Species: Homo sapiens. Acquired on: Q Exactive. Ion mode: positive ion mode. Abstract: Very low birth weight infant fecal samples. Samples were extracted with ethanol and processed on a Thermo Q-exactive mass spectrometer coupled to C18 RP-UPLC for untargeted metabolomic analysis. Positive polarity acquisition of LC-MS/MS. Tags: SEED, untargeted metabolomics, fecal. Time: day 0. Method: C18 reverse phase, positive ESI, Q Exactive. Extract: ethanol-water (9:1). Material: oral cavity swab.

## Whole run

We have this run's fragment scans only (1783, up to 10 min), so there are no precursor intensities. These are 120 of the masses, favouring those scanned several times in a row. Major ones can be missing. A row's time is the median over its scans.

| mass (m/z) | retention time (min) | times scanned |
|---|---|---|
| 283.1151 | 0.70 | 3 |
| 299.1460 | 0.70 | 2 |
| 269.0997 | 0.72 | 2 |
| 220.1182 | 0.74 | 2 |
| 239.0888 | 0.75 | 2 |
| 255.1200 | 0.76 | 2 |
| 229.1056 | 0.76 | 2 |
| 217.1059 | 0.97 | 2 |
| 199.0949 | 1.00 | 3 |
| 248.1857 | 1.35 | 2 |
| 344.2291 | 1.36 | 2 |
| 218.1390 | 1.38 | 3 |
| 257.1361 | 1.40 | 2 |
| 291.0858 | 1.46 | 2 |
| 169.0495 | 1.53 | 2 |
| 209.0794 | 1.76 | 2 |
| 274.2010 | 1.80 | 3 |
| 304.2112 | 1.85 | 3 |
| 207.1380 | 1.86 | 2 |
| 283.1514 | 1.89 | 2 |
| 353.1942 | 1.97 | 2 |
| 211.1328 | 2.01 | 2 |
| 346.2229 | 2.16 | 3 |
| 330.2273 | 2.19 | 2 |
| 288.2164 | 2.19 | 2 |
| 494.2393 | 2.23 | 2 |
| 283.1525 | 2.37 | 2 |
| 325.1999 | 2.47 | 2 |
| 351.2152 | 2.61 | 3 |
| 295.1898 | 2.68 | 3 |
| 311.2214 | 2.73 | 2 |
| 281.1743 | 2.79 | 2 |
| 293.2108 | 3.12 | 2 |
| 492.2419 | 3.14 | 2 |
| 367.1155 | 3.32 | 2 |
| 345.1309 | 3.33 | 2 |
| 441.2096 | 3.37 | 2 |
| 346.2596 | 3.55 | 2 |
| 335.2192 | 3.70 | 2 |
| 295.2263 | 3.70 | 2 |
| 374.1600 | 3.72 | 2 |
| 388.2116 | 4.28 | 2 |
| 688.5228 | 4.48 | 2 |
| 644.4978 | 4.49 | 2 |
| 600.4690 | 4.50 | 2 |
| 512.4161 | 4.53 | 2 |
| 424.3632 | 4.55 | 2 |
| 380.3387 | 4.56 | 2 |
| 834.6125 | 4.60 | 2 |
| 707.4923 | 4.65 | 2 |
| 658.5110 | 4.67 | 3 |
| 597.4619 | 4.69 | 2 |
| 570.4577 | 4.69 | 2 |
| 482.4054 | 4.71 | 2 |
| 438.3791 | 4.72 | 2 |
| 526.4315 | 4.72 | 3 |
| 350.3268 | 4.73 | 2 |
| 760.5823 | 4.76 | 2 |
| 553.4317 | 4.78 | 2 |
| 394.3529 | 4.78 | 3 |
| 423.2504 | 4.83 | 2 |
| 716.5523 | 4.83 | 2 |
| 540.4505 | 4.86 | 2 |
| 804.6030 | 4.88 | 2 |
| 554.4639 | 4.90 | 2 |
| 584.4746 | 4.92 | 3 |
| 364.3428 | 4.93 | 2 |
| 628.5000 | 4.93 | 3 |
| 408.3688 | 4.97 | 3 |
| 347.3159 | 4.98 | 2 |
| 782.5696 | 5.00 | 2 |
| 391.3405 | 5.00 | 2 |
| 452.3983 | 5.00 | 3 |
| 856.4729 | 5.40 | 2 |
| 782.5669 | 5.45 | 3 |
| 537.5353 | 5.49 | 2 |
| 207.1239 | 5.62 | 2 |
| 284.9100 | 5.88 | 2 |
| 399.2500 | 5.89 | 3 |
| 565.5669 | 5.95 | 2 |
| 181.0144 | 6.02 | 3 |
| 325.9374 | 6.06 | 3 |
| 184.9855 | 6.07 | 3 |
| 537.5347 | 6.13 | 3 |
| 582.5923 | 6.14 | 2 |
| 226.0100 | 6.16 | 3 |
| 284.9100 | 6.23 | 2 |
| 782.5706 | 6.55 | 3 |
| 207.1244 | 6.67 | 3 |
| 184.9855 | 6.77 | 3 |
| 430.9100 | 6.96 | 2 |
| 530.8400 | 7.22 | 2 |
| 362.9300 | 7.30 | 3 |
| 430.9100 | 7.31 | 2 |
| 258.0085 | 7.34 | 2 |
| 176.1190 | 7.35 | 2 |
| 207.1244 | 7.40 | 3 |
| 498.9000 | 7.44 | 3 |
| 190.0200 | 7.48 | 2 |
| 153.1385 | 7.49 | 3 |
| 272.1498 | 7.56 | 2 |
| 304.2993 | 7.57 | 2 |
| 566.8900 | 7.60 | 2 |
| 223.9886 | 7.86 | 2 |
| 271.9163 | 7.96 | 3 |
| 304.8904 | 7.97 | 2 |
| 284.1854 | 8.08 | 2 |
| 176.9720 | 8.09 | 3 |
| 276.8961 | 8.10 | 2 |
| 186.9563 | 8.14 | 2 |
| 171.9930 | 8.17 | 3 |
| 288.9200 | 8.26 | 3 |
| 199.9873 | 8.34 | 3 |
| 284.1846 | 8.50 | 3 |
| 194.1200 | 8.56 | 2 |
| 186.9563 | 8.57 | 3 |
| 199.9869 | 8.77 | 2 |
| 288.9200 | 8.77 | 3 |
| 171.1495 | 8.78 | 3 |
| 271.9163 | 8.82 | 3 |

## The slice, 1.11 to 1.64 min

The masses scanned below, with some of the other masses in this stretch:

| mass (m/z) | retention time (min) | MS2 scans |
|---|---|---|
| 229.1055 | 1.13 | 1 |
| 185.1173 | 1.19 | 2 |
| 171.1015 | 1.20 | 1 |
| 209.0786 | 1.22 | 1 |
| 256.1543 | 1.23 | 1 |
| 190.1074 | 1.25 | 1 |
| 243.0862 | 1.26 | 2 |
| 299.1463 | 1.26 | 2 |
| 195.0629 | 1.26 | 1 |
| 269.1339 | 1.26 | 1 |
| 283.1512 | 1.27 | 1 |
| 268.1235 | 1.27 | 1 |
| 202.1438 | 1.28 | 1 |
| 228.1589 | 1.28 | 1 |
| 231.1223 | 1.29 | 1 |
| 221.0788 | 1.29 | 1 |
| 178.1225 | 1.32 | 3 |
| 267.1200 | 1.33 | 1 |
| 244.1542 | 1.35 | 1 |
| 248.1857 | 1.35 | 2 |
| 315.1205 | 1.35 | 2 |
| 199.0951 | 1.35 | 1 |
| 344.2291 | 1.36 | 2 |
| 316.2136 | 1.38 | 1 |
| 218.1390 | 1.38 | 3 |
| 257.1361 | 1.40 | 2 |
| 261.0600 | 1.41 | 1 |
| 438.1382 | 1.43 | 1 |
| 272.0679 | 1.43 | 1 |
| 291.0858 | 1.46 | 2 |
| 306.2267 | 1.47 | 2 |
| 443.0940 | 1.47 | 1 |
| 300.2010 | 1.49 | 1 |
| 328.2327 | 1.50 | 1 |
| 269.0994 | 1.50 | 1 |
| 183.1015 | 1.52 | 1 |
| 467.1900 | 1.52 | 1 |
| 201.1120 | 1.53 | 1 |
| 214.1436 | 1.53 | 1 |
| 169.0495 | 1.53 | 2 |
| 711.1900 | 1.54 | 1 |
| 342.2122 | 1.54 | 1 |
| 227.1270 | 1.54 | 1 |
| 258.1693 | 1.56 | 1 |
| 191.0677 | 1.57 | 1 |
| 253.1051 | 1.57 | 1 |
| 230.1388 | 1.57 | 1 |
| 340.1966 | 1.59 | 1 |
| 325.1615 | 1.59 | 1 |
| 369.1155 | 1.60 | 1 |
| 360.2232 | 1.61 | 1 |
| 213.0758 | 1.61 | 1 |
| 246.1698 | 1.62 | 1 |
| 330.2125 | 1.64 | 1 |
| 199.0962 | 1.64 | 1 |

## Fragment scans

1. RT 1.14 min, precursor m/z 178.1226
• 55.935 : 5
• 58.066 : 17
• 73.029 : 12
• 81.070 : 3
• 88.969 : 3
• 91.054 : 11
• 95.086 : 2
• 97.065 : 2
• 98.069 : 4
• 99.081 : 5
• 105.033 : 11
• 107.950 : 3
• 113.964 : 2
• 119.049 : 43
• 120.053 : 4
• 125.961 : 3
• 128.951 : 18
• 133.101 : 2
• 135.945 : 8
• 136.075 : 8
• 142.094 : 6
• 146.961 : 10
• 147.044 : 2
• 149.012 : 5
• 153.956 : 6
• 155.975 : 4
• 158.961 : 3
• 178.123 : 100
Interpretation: Ion C11H16NO+, likely [M]+ of C11H16NO; structure open. (p = 0.81).
Structure candidates for C11H16NO [M]+, most likely first: trimethyl(phenacyl)azanium, C[N+](C)(C)CC(=O)c1ccccc1, p=0.51; none of these, p=0.49
Peaks: 178.123 precursor; 136.075 C8H10NO+ (C3H6 lost); 133.101 C10H13+ (CH3NO lost); 119.049 C8H7O+ (C3H9N lost); 105.033 C7H5O+ (C4H11N lost); 99.081 C6H11O+ (C5H5N lost); 97.065 C6H9O+ (C5H7N lost); 95.086 C7H11+ (C4H5NO lost); 91.054 C7H7+ (C4H9NO lost); 81.070 C6H9+ (C5H7NO lost); 58.066 C3H8N+ (C8H8O lost)

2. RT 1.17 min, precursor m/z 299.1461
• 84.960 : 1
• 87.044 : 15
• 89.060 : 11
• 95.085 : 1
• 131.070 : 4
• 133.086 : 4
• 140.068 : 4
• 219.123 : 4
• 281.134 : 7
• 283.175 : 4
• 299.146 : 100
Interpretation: By mass alone: 133.086 C6H13O3+, 131.070 C6H11O3+, 95.085 C7H11+, 89.060 C4H9O2+, 87.044 C4H7O2+. Candidate ion formulas, none certain: C10H23N2O8+, score 0.45.

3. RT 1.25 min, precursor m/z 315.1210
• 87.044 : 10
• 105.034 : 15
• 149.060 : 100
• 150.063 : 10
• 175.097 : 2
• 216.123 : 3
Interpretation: Likely Diethylene glycol dibenzoate, O=C(OCCOCCOC(=O)c1ccccc1)c1ccccc1 (C18H18O5, [M+H]+). (p = 0.84).
Structure candidates for C18H18O5 [M+H]+, most likely first: Diethylene glycol dibenzoate, O=C(OCCOCCOC(=O)c1ccccc1)c1ccccc1, p=0.84; none of these, p=0.16
Peaks: 149.060 C9H9O2+ (C9H10O3 lost); 105.034 C7H5O+ benzoyl; 87.044 C4H7O2+

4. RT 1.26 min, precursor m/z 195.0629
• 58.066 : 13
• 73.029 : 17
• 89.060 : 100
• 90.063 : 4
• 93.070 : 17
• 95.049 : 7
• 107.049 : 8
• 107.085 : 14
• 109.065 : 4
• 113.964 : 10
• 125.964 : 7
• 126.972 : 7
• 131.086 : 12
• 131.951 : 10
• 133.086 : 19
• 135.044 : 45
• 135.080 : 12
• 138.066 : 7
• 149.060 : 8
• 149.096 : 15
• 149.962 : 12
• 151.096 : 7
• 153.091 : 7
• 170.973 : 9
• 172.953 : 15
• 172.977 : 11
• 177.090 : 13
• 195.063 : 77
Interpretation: Ion formula probably C8H12NaO4+. A better scan would help confirm this. (p = 0.77).
Peaks: 195.063 precursor; 135.044 C8H7O2+; 109.065 C7H9O+ (CH3NaO3 lost); 107.049 C7H7O+; 95.049 C6H7O+ (C2H5NaO3 lost); 93.070 C7H9+ (CH3NaO4 lost); 89.060 C4H9O2+ (C4H3NaO2 lost); 73.029 C3H5O2+ (C5H7NaO2 lost)

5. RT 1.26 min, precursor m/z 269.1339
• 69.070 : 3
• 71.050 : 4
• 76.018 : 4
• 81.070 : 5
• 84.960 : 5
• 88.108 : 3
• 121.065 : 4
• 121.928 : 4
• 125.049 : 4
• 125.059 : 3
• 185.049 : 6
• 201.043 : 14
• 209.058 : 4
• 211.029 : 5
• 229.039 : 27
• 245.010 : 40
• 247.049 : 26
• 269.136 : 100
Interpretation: By mass alone: 71.050 C4H7O+, 69.070 C5H9+.

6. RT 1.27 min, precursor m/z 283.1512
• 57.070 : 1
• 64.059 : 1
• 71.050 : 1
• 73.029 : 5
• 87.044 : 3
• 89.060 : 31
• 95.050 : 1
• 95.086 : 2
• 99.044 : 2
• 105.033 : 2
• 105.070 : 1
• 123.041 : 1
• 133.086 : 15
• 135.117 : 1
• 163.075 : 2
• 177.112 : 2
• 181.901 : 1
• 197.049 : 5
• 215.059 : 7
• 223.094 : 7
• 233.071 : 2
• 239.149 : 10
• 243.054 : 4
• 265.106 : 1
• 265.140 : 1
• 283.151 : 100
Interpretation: Ion C13H24NaO5+, likely [M+Na]+ of C13H24O5; structure open. A better scan would help confirm this. (p = 0.72).
Peaks: 283.151 precursor; 223.094 C10H16NaO4+ (C3H8O lost); 177.112 C8H17O4+ (C5H7NaO lost); 163.075 C10H11O2+; 135.117 C10H15+; 133.086 C6H13O3+ (C7H11NaO2 lost); 105.070 C8H9+; 105.033 C7H5O+; 99.044 C5H7O2+ (C8H17NaO3 lost); 95.086 C7H11+ (C6H13NaO5 lost); 89.060 C4H9O2+ (C9H15NaO3 lost); 87.044 C4H7O2+ (C9H17NaO3 lost); 73.029 C3H5O2+; 57.070 C4H9+

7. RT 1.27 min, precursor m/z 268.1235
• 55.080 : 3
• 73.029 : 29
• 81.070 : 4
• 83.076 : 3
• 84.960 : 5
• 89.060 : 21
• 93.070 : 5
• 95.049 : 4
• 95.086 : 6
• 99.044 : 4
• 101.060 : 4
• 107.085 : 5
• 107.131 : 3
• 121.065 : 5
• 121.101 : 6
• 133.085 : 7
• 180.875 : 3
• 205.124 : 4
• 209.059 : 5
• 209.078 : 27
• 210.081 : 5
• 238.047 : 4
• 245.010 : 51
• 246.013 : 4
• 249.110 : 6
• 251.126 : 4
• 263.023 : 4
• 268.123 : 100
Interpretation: By mass alone: 101.060 C5H9O2+, 73.029 C3H5O2+.

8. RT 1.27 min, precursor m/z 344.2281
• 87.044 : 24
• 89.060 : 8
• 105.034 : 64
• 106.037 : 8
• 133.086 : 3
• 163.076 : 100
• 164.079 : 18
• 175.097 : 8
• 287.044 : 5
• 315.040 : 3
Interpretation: Likely heptaethylene glycol, OCCOCCOCCOCCOCCOCCOCCO (C14H30O8, [M+NH4]+). (p = 0.72).
Structure candidates for C14H30O8 [M+NH4]+, most likely first: heptaethylene glycol, OCCOCCOCCOCCOCCOCCOCCO, p=0.72; none of these, p=0.28
Peaks: 175.097 C8H15O4+; 163.076 C10H11O2+; 105.034 C7H5O+; 89.060 C4H9O2+; 87.044 C4H7O2+

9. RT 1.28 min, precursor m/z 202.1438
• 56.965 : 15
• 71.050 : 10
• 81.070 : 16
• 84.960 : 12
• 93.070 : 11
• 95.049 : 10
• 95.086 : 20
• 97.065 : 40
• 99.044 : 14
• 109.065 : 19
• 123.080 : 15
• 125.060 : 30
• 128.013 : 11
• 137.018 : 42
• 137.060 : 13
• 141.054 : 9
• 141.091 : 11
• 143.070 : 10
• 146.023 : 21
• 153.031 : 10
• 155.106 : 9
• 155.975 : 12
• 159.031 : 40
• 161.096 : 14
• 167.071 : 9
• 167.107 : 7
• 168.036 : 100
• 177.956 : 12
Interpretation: Ion C10H20NO3+, likely [M+NH4]+ of C10H16O3; structure open. Much of the strong signal is not assigned to this ion.

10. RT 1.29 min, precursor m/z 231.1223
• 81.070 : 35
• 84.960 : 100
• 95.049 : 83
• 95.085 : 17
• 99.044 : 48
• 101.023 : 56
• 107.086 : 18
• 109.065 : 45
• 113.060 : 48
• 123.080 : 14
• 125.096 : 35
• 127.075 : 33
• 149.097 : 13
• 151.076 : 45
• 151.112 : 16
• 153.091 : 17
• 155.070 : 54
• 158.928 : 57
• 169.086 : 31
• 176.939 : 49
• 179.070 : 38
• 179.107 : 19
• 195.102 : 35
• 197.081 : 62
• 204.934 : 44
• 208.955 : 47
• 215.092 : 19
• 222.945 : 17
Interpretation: Ion C11H19O5+, likely [M+H]+ of C11H18O5; structure open. A better scan would help confirm this. (p = 0.72).
Peaks: 215.092 C10H15O5+ (CH4 lost); 197.081 C10H13O4+; 195.102 C11H15O3+ (2 H2O lost); 179.070 C10H11O3+; 169.086 C9H13O3+ (C2H6O2 lost); 155.070 C8H11O3+ (C3H8O2 lost); 153.091 C9H13O2+ (C2H6O3 lost); 151.112 C10H15O+ (CH4O4 lost); 151.076 C9H11O2+; 149.097 C10H13O+; 127.075 C7H11O2+ (C4H8O3 lost); 125.096 C8H13O+ (C3H6O4 lost); 123.080 C8H11O+ (C3H8O4 lost); 113.060 C6H9O2+ (C5H10O3 lost); 109.065 C7H9O+ (C4H10O4 lost); 107.086 C8H11+ (C3H8O5 lost); 101.023 C4H5O3+ (C7H14O2 lost); 99.044 C5H7O2+ (C6H12O3 lost); 95.085 C7H11+ (C4H8O5 lost); 95.049 C6H7O+ (C5H12O4 lost); 81.070 C6H9+ (C5H10O5 lost)

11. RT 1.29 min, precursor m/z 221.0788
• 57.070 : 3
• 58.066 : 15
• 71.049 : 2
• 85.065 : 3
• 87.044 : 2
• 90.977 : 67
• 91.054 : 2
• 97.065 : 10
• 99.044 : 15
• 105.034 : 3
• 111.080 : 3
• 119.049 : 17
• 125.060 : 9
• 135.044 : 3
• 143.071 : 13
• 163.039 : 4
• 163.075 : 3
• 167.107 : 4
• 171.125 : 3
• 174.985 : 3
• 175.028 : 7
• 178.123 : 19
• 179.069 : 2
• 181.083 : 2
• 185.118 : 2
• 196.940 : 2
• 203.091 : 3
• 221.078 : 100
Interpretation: Ion C10H14NaO4+, likely [M+Na]+ of C10H14O4; structure open.

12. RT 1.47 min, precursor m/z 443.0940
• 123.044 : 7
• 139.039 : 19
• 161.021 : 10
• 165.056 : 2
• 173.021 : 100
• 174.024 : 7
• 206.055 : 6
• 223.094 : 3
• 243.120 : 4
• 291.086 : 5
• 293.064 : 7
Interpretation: Ion C20H20NaO10+, likely [M+Na]+ of C20H20O10; structure open. (p = 0.86).
Peaks: 293.064 C12H14NaO7+ (C8H6O3 lost); 291.086 C15H15O6+ (C5H5NaO4 lost); 173.021 C8H6NaO3+; 161.021 C7H6NaO3+; 139.039 C7H7O3+; 123.044 C7H7O2+

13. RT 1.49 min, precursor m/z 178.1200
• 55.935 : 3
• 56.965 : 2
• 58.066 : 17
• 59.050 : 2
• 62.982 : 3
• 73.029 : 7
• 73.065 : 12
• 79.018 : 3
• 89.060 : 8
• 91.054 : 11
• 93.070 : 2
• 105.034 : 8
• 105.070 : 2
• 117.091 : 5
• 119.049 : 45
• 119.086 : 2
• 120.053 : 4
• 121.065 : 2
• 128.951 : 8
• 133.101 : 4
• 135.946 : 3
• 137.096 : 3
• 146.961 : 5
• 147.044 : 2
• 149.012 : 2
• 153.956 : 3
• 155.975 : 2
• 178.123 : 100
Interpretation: Ion C11H16NO+, likely [M+H]+ of C11H15NO; structure open. (p = 0.86).
Peaks: 178.123 precursor; 137.096 C9H13O+ (C2H3N lost); 133.101 C10H13+ (CH3NO lost); 121.065 C8H9O+ (C3H7N lost); 119.086 C9H11+ (C2H5NO lost); 119.049 C8H7O+ (C3H9N lost); 105.034 C7H5O+ (C4H11N lost); 91.054 C7H7+ (C4H9NO lost); 79.018 C5H3O+ (C6H13N lost); 73.065 C4H9O+ (C7H7N lost); 58.066 C3H8N+ (C8H8O lost)

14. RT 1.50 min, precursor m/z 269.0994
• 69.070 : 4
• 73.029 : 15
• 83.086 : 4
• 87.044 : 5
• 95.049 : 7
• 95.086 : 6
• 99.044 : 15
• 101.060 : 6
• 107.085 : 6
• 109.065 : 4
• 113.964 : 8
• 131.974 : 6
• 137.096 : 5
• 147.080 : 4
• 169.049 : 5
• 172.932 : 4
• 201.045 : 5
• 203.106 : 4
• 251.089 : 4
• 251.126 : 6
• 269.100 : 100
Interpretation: Ion formula C11H18NaO6+; adduct and structure open. This ion alone may not settle the call. (p = 0.97).
Peaks: 269.100 precursor; 251.089 C11H16NaO5+ (H2O lost); 169.049 C8H9O4+; 147.080 C10H11O+; 137.096 C9H13O+ (C2H5NaO5 lost); 109.065 C7H9O+ (C4H9NaO5 lost); 107.085 C8H11+ (C3H7NaO6 lost); 101.060 C5H9O2+ (C6H9NaO4 lost); 99.044 C5H7O2+ (C6H11NaO4 lost); 95.086 C7H11+ (C4H7NaO6 lost); 95.049 C6H7O+ (C5H11NaO5 lost); 87.044 C4H7O2+ (C7H11NaO4 lost); 83.086 C6H11+ (C5H7NaO6 lost); 73.029 C3H5O2+ (C8H13NaO4 lost); 69.070 C5H9+

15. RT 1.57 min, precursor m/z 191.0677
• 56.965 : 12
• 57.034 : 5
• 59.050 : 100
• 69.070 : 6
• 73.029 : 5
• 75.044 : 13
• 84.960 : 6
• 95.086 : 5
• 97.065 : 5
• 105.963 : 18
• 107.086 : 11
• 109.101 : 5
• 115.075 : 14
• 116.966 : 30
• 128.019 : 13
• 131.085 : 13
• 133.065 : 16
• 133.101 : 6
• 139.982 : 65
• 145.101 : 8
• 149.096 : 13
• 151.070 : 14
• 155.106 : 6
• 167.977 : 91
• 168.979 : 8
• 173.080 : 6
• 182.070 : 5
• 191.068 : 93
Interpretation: Ion formula probably C9H12NaO3+. This ion alone may not settle the call. Much of the strong signal is not assigned to this ion.

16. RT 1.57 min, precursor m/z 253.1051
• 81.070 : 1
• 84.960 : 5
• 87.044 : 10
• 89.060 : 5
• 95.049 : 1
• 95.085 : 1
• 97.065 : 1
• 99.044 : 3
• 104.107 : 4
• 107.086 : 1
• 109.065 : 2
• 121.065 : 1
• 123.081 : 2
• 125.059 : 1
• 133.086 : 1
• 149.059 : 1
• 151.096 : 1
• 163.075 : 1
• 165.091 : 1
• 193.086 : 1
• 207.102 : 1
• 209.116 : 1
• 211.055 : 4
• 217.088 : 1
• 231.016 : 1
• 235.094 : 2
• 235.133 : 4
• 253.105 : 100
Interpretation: Ion formula probably C11H18NaO5+. A better scan would help confirm this. (p = 0.80).
Peaks: 253.105 precursor; 235.094 C11H16NaO4+ (H2O lost); 209.116 C10H18NaO3+ (CO2 lost); 193.086 C11H13O3+; 165.091 C10H13O2+; 163.075 C10H11O2+; 151.096 C6H15O4+ (C5H3NaO lost); 149.059 C9H9O2+; 133.086 C6H13O3+ (C5H5NaO2 lost); 125.059 C7H9O2+ (C4H9NaO3 lost); 123.081 C8H11O+ (C3H7NaO4 lost); 121.065 C8H9O+; 109.065 C7H9O+ (C4H9NaO4 lost); 107.086 C8H11+ (C3H7NaO5 lost); 99.044 C5H7O2+ (C6H11NaO3 lost); 97.065 C6H9O+ (C5H9NaO4 lost); 95.085 C7H11+ (C4H7NaO5 lost); 95.049 C6H7O+ (C5H11NaO4 lost); 89.060 C4H9O2+ (C7H9NaO3 lost); 87.044 C4H7O2+ (C7H11NaO3 lost); 81.070 C6H9+ (C5H9NaO5 lost)

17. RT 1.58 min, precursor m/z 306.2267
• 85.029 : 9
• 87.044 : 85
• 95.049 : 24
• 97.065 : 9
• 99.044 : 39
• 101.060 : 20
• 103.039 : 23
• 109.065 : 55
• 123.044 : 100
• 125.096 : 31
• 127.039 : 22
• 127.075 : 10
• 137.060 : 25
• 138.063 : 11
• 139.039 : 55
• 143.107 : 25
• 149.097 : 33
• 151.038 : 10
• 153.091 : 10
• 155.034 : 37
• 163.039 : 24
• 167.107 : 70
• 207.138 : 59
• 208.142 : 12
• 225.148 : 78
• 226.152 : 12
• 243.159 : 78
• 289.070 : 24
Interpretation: Ion C15H32NO5+, likely [M+NH4]+ of C15H28O5; structure open. (p = 0.74).
Peaks: 243.159 C13H23O4+; 225.148 C13H21O3+; 207.138 C13H19O2+; 167.107 C10H15O2+; 153.091 C9H13O2+; 149.097 C10H13O+; 143.107 C8H15O2+ (C7H17NO3 lost); 139.039 C7H7O3+; 137.060 C8H9O2+; 127.075 C7H11O2+; 127.039 C6H7O3+; 125.096 C8H13O+; 123.044 C7H7O2+; 109.065 C7H9O+; 103.039 C4H7O3+; 101.060 C5H9O2+; 99.044 C5H7O2+; 97.065 C6H9O+; 95.049 C6H7O+; 87.044 C4H7O2+; 85.029 C4H5O2+

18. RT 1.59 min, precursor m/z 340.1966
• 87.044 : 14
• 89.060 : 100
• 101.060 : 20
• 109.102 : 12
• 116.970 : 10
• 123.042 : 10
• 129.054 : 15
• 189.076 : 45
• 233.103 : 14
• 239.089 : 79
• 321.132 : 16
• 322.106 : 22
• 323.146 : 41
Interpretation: Ion formula probably C14H30NO8+.

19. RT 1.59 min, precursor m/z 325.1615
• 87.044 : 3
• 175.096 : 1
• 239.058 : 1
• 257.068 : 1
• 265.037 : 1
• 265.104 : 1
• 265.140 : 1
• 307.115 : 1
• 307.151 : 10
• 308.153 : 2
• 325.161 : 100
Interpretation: Ion C15H26NaO6+, likely [M+Na]+ of C15H26O6; structure open. (p = 0.84).
Peaks: 325.161 precursor; 307.151 C15H24NaO5+ (H2O lost); 265.140 C13H22NaO4+ (C2H4O2 lost); 265.104 C12H18NaO5+ (C3H8O lost); 175.096 C8H15O4+ (C7H11NaO2 lost); 87.044 C4H7O2+

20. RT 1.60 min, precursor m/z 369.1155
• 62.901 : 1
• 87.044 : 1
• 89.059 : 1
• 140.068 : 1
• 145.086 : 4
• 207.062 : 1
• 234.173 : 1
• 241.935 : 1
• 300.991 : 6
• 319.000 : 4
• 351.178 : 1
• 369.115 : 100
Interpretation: Ion formula probably C15H22NaO9+. A better scan would help confirm this.

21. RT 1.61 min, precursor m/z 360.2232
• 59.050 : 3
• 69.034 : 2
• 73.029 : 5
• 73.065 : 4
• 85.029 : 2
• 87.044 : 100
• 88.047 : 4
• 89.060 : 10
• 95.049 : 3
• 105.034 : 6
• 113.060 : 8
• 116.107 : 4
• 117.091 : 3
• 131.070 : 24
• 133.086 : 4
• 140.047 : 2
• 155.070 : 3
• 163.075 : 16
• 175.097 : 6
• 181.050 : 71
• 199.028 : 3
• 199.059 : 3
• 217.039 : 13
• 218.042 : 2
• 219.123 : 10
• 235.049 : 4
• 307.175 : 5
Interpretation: Ion formula probably C14H34NO9+. (p = 0.58).
Peaks: 307.175 C14H27O7+ (2 H2O + NH3 lost); 181.050 C9H9O4+; 175.097 C8H15O4+; 163.075 C10H11O2+; 131.070 C6H11O3+; 113.060 C6H9O2+; 105.034 C7H5O+; 89.060 C4H9O2+; 87.044 C4H7O2+; 73.029 C3H5O2+

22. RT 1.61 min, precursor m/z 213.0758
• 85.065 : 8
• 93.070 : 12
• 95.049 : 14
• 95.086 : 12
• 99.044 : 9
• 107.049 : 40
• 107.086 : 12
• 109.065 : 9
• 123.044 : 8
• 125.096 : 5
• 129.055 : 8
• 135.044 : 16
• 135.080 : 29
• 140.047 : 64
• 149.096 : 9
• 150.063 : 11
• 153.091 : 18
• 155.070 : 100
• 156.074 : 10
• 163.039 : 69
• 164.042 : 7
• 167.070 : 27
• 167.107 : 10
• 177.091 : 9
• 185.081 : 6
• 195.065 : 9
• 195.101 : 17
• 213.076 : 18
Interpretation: Tentatively Danielone, COc1cc(C(=O)CO)cc(OC)c1O (C10H12O5, [M+H]+). (p = 0.65).
Structure candidates for C10H12O5 [M+H]+, most likely first: Danielone, COc1cc(C(=O)CO)cc(OC)c1O, p=0.65; none of these, p=0.35
Peaks: 213.076 precursor; 195.065 C10H11O4+ (H2O lost); 185.081 C9H13O4+ (CO lost); 167.070 C9H11O3+ (CH2O2 lost); 163.039 C9H7O3+; 155.070 C8H11O3+ (C2H2O2 lost); 140.047 C7H8O3+•; 135.080 C9H11O+ (CH2O4 lost); 135.044 C8H7O2+ (C2H6O3 lost); 129.055 C6H9O3+ (C4H4O2 lost); 125.096 C8H13O+ (C2O4 lost); 123.044 C7H7O2+ (C3H6O3 lost); 109.065 C7H9O+ (C3H4O4 lost); 107.086 C8H11+ (C2H2O5 lost); 107.049 C7H7O+ (C3H6O4 lost); 99.044 C5H7O2+ (C5H6O3 lost); 95.086 C7H11+ (C3H2O5 lost); 95.049 C6H7O+ (C4H6O4 lost); 93.070 C7H9+ (C3H4O5 lost); 85.065 C5H9O+ (C5H4O4 lost)

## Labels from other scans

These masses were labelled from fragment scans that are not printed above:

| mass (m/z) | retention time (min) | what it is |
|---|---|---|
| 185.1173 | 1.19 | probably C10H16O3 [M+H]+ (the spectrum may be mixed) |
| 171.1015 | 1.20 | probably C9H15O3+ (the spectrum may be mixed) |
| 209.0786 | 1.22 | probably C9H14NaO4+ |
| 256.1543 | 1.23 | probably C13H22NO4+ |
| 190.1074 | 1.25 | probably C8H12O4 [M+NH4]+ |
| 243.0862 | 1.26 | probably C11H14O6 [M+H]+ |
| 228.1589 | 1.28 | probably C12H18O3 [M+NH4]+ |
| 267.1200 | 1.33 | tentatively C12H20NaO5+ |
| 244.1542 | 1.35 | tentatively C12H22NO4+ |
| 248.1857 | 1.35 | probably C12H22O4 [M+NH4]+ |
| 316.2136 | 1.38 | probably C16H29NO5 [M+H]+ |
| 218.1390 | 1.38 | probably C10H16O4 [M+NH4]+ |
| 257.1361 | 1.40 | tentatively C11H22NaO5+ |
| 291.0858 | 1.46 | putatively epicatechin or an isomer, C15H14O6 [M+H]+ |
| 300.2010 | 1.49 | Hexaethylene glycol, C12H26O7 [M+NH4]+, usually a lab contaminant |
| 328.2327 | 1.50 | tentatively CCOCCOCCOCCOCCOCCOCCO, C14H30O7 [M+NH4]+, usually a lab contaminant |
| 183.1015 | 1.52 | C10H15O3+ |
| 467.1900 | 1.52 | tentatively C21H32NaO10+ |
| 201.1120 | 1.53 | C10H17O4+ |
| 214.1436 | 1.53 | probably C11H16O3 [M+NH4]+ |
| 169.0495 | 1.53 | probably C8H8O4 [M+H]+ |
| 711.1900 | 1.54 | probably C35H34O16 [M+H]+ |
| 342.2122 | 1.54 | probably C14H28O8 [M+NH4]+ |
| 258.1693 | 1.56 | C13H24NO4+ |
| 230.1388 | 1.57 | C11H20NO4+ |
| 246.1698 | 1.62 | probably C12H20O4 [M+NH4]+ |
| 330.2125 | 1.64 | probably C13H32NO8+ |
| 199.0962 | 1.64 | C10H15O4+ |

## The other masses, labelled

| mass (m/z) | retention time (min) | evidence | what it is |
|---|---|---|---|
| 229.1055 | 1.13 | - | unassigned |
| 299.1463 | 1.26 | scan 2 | unassigned |
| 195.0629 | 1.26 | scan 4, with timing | probably [M+Na]+ of the molecule that gives 190.1074 (C8H12O4) |
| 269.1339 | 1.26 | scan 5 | unassigned |
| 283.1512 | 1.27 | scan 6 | probably C13H24O5 [M+Na]+ |
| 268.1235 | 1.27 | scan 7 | unassigned |
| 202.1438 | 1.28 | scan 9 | probably C10H16O3 [M+NH4]+ (the spectrum may be mixed) |
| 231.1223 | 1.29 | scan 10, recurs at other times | probably C11H18O5 [M+H]+ (perhaps background, or a peak's tail) |
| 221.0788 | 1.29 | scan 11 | probably C10H14O4 [M+Na]+ |
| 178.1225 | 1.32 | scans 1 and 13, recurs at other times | probably C11H16NO [M]+ (perhaps background, or a peak's tail) |
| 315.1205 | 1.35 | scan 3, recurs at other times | likely Diethylene glycol dibenzoate, C18H18O5 [M+H]+, usually a lab contaminant (perhaps background, or a peak's tail) |
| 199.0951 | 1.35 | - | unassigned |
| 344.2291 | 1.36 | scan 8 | likely heptaethylene glycol, C14H30O8 [M+NH4]+, usually a lab contaminant |
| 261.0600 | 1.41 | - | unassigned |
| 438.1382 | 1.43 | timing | probably [M+NH4]+ of the molecule that gives 443.0940 (C20H20O10) |
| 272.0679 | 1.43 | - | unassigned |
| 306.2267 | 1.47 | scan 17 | probably C15H28O5 [M+NH4]+ |
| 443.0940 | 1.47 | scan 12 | probably C20H20O10 [M+Na]+ |
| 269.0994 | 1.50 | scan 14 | probably C11H18NaO6+ |
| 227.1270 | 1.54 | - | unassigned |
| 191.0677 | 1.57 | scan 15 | tentatively C9H12NaO3+ (the spectrum may be mixed) |
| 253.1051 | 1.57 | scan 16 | tentatively C11H18NaO5+ |
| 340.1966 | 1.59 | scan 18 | tentatively C14H30NO8+ |
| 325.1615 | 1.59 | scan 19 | probably C15H26O6 [M+Na]+ |
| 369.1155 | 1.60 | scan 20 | tentatively C15H22NaO9+ |
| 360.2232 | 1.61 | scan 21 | tentatively C14H34NO9+ |
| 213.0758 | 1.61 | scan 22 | tentatively Danielone, C10H12O5 [M+H]+ |

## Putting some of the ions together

- At 1.25 min, 2 masses probably come from one molecule, C8H12O4: 190.1074 [M+NH4]+ and 195.0629 [M+Na]+.
- At 1.47 min, 2 masses probably come from one molecule, C20H20O10: 443.0940 [M+Na]+ and 438.1382 [M+NH4]+.